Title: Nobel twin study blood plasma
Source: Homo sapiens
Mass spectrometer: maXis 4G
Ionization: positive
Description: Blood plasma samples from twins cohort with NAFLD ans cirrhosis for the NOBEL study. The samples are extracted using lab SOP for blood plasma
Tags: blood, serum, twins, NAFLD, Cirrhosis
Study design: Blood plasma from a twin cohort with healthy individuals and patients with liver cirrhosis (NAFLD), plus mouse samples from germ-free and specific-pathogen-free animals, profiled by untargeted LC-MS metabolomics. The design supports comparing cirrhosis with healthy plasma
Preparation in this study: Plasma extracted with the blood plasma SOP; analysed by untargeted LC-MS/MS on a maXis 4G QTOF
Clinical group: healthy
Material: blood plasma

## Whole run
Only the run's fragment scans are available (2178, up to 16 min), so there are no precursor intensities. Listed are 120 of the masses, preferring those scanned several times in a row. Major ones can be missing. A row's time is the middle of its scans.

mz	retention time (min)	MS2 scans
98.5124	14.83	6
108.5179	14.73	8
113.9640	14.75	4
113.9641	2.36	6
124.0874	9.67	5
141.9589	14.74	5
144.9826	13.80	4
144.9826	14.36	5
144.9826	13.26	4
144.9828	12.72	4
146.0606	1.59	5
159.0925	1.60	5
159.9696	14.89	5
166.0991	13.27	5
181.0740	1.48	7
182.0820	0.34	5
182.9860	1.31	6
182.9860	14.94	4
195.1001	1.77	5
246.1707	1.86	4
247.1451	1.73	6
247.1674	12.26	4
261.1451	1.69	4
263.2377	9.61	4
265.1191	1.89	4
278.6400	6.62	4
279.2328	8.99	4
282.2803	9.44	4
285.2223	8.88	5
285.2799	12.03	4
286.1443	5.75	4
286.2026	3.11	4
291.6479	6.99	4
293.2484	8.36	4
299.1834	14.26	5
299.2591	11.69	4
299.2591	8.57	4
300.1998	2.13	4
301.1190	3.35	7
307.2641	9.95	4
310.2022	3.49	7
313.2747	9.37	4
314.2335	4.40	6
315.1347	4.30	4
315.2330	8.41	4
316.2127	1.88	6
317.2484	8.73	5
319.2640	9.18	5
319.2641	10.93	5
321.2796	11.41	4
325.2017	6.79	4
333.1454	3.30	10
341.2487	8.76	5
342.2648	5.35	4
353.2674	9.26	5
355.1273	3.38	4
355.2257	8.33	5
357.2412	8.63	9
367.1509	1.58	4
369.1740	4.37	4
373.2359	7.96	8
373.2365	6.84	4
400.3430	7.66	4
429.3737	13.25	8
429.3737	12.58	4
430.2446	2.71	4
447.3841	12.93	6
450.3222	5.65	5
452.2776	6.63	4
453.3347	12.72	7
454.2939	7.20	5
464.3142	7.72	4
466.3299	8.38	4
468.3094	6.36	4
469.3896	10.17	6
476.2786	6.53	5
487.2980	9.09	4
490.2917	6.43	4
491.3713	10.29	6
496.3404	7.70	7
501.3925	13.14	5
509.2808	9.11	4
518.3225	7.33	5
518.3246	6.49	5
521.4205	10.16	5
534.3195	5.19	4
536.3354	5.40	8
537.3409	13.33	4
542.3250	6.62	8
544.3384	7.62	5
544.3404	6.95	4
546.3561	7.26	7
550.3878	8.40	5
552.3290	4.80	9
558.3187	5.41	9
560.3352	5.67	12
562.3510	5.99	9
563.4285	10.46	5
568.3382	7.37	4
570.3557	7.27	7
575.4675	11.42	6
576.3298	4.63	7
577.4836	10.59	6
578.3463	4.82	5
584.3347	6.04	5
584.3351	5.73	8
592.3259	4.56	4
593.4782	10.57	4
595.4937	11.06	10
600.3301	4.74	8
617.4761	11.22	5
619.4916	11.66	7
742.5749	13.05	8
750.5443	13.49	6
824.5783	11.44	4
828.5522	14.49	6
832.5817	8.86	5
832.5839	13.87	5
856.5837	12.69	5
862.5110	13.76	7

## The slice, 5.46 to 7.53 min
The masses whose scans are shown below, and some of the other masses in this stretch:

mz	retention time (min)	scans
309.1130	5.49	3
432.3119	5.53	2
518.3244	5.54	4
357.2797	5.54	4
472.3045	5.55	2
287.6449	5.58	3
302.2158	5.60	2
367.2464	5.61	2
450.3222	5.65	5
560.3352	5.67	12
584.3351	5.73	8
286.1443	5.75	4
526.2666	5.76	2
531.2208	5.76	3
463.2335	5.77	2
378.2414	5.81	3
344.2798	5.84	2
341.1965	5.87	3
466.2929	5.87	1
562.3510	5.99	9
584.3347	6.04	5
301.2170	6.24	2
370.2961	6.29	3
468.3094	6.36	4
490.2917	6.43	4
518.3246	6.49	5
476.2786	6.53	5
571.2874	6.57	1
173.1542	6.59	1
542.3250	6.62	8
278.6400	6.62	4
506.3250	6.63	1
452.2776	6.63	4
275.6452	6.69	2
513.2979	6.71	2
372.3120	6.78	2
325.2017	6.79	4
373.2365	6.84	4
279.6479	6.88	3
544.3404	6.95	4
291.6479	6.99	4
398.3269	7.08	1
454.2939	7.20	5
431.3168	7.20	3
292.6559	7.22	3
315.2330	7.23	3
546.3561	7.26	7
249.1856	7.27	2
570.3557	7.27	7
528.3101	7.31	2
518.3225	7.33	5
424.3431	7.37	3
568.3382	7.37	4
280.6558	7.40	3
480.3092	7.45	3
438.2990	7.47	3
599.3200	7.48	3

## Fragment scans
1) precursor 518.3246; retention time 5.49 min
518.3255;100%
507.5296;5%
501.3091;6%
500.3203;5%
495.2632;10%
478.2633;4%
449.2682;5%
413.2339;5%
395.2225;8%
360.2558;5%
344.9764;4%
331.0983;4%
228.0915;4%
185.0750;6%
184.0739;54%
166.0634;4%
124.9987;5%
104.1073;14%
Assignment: Fragments are those of a lysophosphatidylcholine. Mass fits LPC 18:3, C26H48NO7P, as [M+H]+.
Peaks:
- 104.1073 C5H14NO+
- 166.0634 C5H13NO3P+
- 184.0739 C5H15NO4P+
- 395.2225 C18H36O7P+
- 449.2682 C22H42O7P+ loss of C4H7N
- 518.3255 precursor

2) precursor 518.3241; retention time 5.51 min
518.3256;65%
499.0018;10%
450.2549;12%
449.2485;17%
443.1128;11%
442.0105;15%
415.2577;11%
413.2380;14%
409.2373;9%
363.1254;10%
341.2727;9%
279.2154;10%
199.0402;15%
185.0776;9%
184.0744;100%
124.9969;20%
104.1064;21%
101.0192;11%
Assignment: Level 3: LPC 18:3 | C26H48NO7P | [M+H]+.
Peaks:
- 104.1064 C5H14NO+
- 184.0744 C5H15NO4P+
- 199.0402 C12H7O3+
- 409.2373 C19H38O7P+
- 450.2549 C25H39O5P+•
- 518.3256 precursor

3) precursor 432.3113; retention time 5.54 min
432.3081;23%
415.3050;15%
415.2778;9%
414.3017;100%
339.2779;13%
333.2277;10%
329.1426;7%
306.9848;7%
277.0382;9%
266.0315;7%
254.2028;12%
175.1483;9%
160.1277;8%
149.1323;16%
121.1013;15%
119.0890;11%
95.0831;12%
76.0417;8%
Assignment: The ion is C26H42NO4+.
Peaks:
- 121.1013 C9H13+
- 149.1323 C11H17+
- 175.1483 C13H19+
- 254.2028 C19H26+•
- 414.3017 C26H40NO3+ loss of H2O
- 432.3081 precursor

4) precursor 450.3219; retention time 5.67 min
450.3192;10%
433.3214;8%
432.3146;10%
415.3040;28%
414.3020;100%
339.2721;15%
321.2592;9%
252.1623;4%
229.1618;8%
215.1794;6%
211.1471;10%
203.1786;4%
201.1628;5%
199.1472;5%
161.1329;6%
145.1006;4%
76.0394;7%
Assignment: Level 3: C26H43NO5 | [M+H]+ | Glycoursodeoxycholic acid or isomer | N(CC(=O)O)C(=O)CCC(C)C1CCC2C3C(O)CC4CC(O)CCC4(C)C3CCC12C The isomer Glycohyodeoxycholic acid (CC(CCC(=O)NCC(=O)O)C1CCC2C3CC(O)C4CC(O)CCC4(C)C3CCC12C) fits about as well. Compound class: Lipids and lipid-like molecules / Steroids and steroid derivatives.
Peaks:
- 161.1329 C12H17+
- 199.1472 C15H19+
- 211.1471 C16H19+
- 215.1794 C16H23+
- 321.2592 C24H33+
- 414.3020 C26H40NO3+ loss of 2 H2O
- 432.3146 C26H42NO4+ loss of H2O
- 450.3192 precursor

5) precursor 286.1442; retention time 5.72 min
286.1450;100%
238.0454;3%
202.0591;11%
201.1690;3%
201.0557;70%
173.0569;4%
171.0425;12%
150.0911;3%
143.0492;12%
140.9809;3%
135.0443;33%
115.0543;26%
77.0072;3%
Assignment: The ion is C17H20NO3+. Likely class: Benzodioxoles.
Peaks:
- 115.0543 C9H7+
- 135.0443 C8H7O2+
- 143.0492 C10H7O+
- 150.0911 C9H12NO+
- 201.0557 C12H9O3+ loss of C5H11N
- 286.1450 precursor

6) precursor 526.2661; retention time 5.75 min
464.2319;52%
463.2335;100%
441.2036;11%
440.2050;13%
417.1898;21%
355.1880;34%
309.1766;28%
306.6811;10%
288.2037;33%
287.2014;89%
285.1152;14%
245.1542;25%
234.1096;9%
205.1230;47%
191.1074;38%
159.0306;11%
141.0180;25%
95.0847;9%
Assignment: The ion is C26H40NO10+.
Peaks:
- 95.0847 C7H11+
- 141.0180 C6H5O4+
- 191.1074 C12H15O2+
- 205.1230 C13H17O2+
- 245.1542 C16H21O2+
- 287.2014 C19H27O2+
- 417.1898 C23H29O7+
- 441.2036 C21H31NO9+•
- 463.2335 C25H35O8+ loss of CH5NO2
- 464.2319 C24H34NO8+ loss of C2H6O2

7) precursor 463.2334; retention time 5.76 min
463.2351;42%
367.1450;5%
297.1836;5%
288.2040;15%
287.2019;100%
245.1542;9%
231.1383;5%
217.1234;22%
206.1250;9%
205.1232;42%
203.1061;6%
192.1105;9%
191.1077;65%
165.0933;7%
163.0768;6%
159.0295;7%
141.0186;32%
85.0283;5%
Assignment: The ion is C25H35O8+.
Peaks:
- 85.0283 C4H5O2+
- 141.0186 C6H5O4+
- 159.0295 C6H7O5+
- 163.0768 C10H11O2+
- 191.1077 C12H15O2+
- 203.1061 C13H15O2+
- 205.1232 C13H17O2+
- 217.1234 C14H17O2+
- 231.1383 C15H19O2+
- 245.1542 C16H21O2+
- 287.2019 C19H27O2+
- 297.1836 C20H25O2+
- 463.2351 precursor

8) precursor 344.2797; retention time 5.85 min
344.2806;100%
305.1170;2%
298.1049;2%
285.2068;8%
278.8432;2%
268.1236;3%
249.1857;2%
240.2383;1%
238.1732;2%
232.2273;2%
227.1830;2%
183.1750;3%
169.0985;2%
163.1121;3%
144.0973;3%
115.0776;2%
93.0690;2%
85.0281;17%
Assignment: The ion is C19H38NO4+. Likely class: Fatty Acyls.
Peaks:
- 85.0281 C4H5O2+
- 93.0690 C7H9+
- 163.1121 C11H15O+
- 183.1750 C12H23O+
- 232.2273 C13H30NO2+
- 249.1857 C16H25O2+
- 285.2068 C16H29O4+ loss of C3H9N
- 344.2806 precursor

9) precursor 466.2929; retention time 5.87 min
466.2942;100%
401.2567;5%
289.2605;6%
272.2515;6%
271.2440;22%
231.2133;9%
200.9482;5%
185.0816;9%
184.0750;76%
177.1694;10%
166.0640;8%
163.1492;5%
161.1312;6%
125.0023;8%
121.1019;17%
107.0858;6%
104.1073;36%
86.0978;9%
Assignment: Fragments are those of a lysophosphatidylcholine. Mass fits LPC 14:1, C22H44NO7P, as [M+H]+.
Peaks:
- 86.0978 C5H12N+
- 104.1073 C5H14NO+
- 107.0858 C8H11+
- 121.1019 C9H13+
- 163.1492 C12H19+
- 166.0640 C5H13NO3P+
- 185.0816 C9H13O4+
- 271.2440 C20H31+
- 466.2942 precursor

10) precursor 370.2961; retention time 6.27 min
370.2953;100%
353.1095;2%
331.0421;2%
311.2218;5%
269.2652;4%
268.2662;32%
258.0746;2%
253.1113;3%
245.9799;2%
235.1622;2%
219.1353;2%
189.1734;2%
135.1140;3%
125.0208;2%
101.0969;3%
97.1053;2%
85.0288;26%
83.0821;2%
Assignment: The ion is C21H40NO4+.
Peaks:
- 85.0288 C4H5O2+
- 101.0969 C6H13O+
- 268.2662 C17H34NO+
- 311.2218 C18H31O4+ loss of C3H9N
- 370.2953 precursor

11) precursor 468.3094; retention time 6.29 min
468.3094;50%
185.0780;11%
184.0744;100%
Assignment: The ion is C22H47NO7P+. Likely class: Glycerophospholipids.
Peaks:
- 184.0744 C5H15NO4P+
- 468.3094 precursor

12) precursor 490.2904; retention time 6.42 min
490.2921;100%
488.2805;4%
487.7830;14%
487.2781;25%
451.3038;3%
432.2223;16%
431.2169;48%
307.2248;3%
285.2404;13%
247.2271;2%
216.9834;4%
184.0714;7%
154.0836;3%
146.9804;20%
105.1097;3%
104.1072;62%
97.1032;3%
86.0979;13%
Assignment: Lipid LPC 14:0 (C22H46NO7P, [M+Na]+); chains and positions are not fixed.
Peaks:
- 86.0979 C5H12N+
- 104.1072 C5H14NO+
- 154.0836 C6H13NNaO2+
- 247.2271 C14H31O3+
- 307.2248 C17H32NaO3+
- 431.2169 C19H37NaO7P+ loss of C3H9N
- 490.2921 precursor

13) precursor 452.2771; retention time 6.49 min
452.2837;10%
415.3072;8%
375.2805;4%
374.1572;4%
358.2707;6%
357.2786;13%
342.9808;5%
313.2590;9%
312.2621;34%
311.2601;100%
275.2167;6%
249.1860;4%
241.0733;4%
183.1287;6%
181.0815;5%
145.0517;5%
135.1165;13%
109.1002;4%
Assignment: Lipid: LPE 16:1 (C21H42NO7P, [M+H]+). The chain is known only by its carbons and double bonds.
Peaks:
- 135.1165 C10H15+
- 311.2601 C19H35O3+
- 452.2837 precursor

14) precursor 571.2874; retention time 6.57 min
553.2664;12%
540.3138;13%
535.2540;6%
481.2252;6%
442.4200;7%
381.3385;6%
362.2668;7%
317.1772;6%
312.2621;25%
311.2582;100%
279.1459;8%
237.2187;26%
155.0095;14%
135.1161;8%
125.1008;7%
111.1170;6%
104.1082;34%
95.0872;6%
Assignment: Probably LPI 16:1, C25H47O12P, as [M+H]+.

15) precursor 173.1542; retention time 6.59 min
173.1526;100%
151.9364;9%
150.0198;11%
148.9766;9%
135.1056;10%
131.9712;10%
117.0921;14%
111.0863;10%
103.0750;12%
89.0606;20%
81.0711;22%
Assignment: C10H21O2+; most likely C10H20O2 as [M+H]+. No structure assigned.
Peaks:
- 81.0711 C6H9+
- 103.0750 C5H11O2+ loss of C5H10
- 117.0921 C6H13O2+ loss of C4H8
- 173.1526 precursor
Ranked candidates for C10H20O2 [M+H]+:
- Methyl nonanoate, CCCCCCCCC(=O)OC, p=44%
- Capric acid, CCCCCCCCCC(=O)O, p=11%
- 6,7-dimethyloctanoic acid, CC(C)C(C)CCCCC(=O)O, p=3%
- not listed, p=42%

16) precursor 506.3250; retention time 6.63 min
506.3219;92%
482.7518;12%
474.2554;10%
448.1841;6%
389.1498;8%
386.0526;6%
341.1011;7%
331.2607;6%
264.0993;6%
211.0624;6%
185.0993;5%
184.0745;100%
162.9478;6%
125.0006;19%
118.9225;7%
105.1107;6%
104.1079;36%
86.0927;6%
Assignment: LPC 17:2, C25H48NO7P, [M+H]+; lysophosphatidylcholine by its class-specific fragments.
Peaks:
- 104.1079 C5H14NO+
- 125.0006 C2H6O4P+
- 184.0745 C5H15NO4P+
- 264.0993 C10H19NO5P+
- 506.3219 precursor

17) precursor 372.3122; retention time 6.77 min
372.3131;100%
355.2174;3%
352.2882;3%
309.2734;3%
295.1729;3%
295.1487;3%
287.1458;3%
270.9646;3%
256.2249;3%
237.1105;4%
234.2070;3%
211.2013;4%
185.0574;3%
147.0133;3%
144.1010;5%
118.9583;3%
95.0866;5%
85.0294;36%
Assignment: The ion is C21H42NO4+. Likely class: Fatty Acyls.
Peaks:
- 85.0294 C4H5O2+
- 95.0866 C7H11+
- 234.2070 C12H28NO3+
- 372.3131 precursor

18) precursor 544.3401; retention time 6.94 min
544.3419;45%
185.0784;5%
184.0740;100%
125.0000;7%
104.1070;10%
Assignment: [M+H]+ of LPC 20:4, C28H50NO7P (rule-based lipid annotation).
Peaks:
- 104.1070 C5H14NO+
- 125.0000 C2H6O4P+
- 184.0740 C5H15NO4P+
- 544.3419 precursor

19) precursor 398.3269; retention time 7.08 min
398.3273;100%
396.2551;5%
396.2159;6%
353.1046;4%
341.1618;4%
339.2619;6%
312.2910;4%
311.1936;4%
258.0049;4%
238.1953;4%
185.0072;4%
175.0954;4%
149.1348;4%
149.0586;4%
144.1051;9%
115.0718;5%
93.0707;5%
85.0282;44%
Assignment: The ion is C23H44NO4+. Likely class: Fatty Acyls.
Peaks:
- 85.0282 C4H5O2+
- 93.0707 C7H9+
- 312.2910 C19H38NO2+ loss of C4H6O2
- 398.3273 precursor

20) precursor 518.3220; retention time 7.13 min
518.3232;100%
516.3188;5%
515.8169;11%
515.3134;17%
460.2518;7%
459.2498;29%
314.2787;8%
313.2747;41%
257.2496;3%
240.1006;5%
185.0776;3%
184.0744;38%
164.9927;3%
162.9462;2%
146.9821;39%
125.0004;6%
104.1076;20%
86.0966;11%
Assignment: [M+Na]+ of C24H50NO7P. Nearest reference: LPC 16:0; the fit is partial. Compound class: lysophosphatidylcholine.
Peaks:
- 86.0966 C5H12N+
- 104.1076 C5H14NO+
- 146.9821 C2H5NaO4P+
- 313.2747 C19H37O3+
- 459.2498 C21H41NaO7P+ loss of C3H9N

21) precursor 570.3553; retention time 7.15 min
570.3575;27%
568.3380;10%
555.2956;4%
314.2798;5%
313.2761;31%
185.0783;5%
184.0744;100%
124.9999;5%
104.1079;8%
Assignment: Level 3: LPC 22:5 | C30H52NO7P | [M+H]+. Double-bond position and branching are not determined.
Peaks:
- 104.1079 C5H14NO+
- 124.9999 C2H6O4P+
- 184.0744 C5H15NO4P+
- 313.2761 C19H37O3+
- 570.3575 precursor

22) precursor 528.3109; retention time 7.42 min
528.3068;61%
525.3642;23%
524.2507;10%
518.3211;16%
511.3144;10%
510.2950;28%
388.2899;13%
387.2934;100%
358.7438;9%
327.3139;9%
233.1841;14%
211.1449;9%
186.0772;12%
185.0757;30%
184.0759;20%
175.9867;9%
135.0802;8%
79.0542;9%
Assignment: Best ion formula, uncertain: C27H47NO7P+. Likely class: Glycerophospholipids.
Peaks:
- 79.0542 C6H7+
- 135.0802 C9H11O+
- 184.0759 C12H10NO+
- 211.1449 C9H24O3P+
- 387.2934 C25H39O3+
- 528.3068 precursor

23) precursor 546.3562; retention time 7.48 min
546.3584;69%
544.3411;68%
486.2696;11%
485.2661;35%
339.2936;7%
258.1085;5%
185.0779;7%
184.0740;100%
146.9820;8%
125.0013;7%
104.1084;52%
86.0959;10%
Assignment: Tentatively the lipid LPC 20:3 (C28H52NO7P, [M+H]+).
Peaks:
- 86.0959 C5H12N+
- 104.1084 C5H14NO+
- 125.0013 C2H6O4P+
- 184.0740 C5H15NO4P+
- 546.3584 precursor

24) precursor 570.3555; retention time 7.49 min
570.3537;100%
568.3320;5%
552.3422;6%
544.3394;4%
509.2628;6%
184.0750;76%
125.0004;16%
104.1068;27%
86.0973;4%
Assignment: Best ion formula, uncertain: C30H53NO7P+.
Peaks:
- 86.0973 C5H12N+
- 104.1068 C5H14NO+
- 125.0004 C2H6O4P+
- 544.3394 C28H51NO7P+ loss of C2H2
- 570.3537 precursor

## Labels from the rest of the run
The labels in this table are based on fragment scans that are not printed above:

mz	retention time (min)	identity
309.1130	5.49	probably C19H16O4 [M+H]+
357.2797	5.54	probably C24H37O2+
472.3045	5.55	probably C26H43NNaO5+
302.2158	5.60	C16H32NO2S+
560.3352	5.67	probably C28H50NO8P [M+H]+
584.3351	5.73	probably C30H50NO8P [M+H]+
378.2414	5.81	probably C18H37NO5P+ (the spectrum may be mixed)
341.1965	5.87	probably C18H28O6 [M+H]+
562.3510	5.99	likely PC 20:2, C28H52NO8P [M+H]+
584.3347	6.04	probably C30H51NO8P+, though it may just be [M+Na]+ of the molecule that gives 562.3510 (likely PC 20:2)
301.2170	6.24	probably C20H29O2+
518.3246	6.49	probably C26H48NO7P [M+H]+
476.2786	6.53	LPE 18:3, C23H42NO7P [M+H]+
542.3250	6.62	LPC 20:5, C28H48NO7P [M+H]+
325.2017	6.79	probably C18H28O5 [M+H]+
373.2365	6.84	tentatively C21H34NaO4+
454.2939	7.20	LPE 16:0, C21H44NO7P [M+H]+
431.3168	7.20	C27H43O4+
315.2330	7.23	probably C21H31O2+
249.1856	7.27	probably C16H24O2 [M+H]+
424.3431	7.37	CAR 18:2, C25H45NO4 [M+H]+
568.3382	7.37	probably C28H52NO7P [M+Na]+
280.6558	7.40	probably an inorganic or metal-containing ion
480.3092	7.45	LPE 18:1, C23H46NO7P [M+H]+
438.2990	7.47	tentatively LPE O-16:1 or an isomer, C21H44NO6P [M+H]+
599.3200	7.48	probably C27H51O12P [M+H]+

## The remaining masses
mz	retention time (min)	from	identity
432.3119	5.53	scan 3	C26H42NO4+
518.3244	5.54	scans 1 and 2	LPC 18:3, C26H48NO7P [M+H]+
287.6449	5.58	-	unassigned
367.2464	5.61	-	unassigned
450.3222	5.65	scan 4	tentatively Glycoursodeoxycholic acid or an isomer, C26H43NO5 [M+H]+
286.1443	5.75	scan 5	C17H20NO3+
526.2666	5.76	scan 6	C26H40NO10+
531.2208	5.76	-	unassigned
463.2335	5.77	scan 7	C25H35O8+
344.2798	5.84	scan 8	C19H38NO4+
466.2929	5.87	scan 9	LPC 14:1, C22H44NO7P [M+H]+
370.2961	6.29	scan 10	C21H40NO4+
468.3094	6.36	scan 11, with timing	probably [M+H]+ of the molecule that gives 490.2917 (LPC 14:0)
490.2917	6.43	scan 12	LPC 14:0, C22H46NO7P [M+Na]+
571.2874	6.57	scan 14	likely LPI 16:1, C25H47O12P [M+H]+
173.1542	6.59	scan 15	probably C10H20O2 [M+H]+
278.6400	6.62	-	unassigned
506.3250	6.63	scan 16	LPC 17:2, C25H48NO7P [M+H]+
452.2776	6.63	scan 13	LPE 16:1, C21H42NO7P [M+H]+
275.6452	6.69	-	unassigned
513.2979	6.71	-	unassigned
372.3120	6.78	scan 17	C21H42NO4+
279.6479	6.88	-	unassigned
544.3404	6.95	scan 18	LPC 20:4, C28H50NO7P [M+H]+
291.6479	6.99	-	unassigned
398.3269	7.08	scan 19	C23H44NO4+
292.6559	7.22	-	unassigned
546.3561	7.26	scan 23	tentatively LPC 20:3, C28H52NO7P [M+H]+
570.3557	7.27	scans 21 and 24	LPC 22:5, C30H52NO7P [M+H]+
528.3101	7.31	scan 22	tentatively C27H47NO7P+
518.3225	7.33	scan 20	tentatively LPC 16:0 or an isomer, C24H50NO7P [M+Na]+

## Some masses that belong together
- At 6.43 min, 2 masses probably come from one molecule, LPC 14:0 (C22H46NO7P): 490.2917 [M+Na]+ and 468.3094 [M+H]+.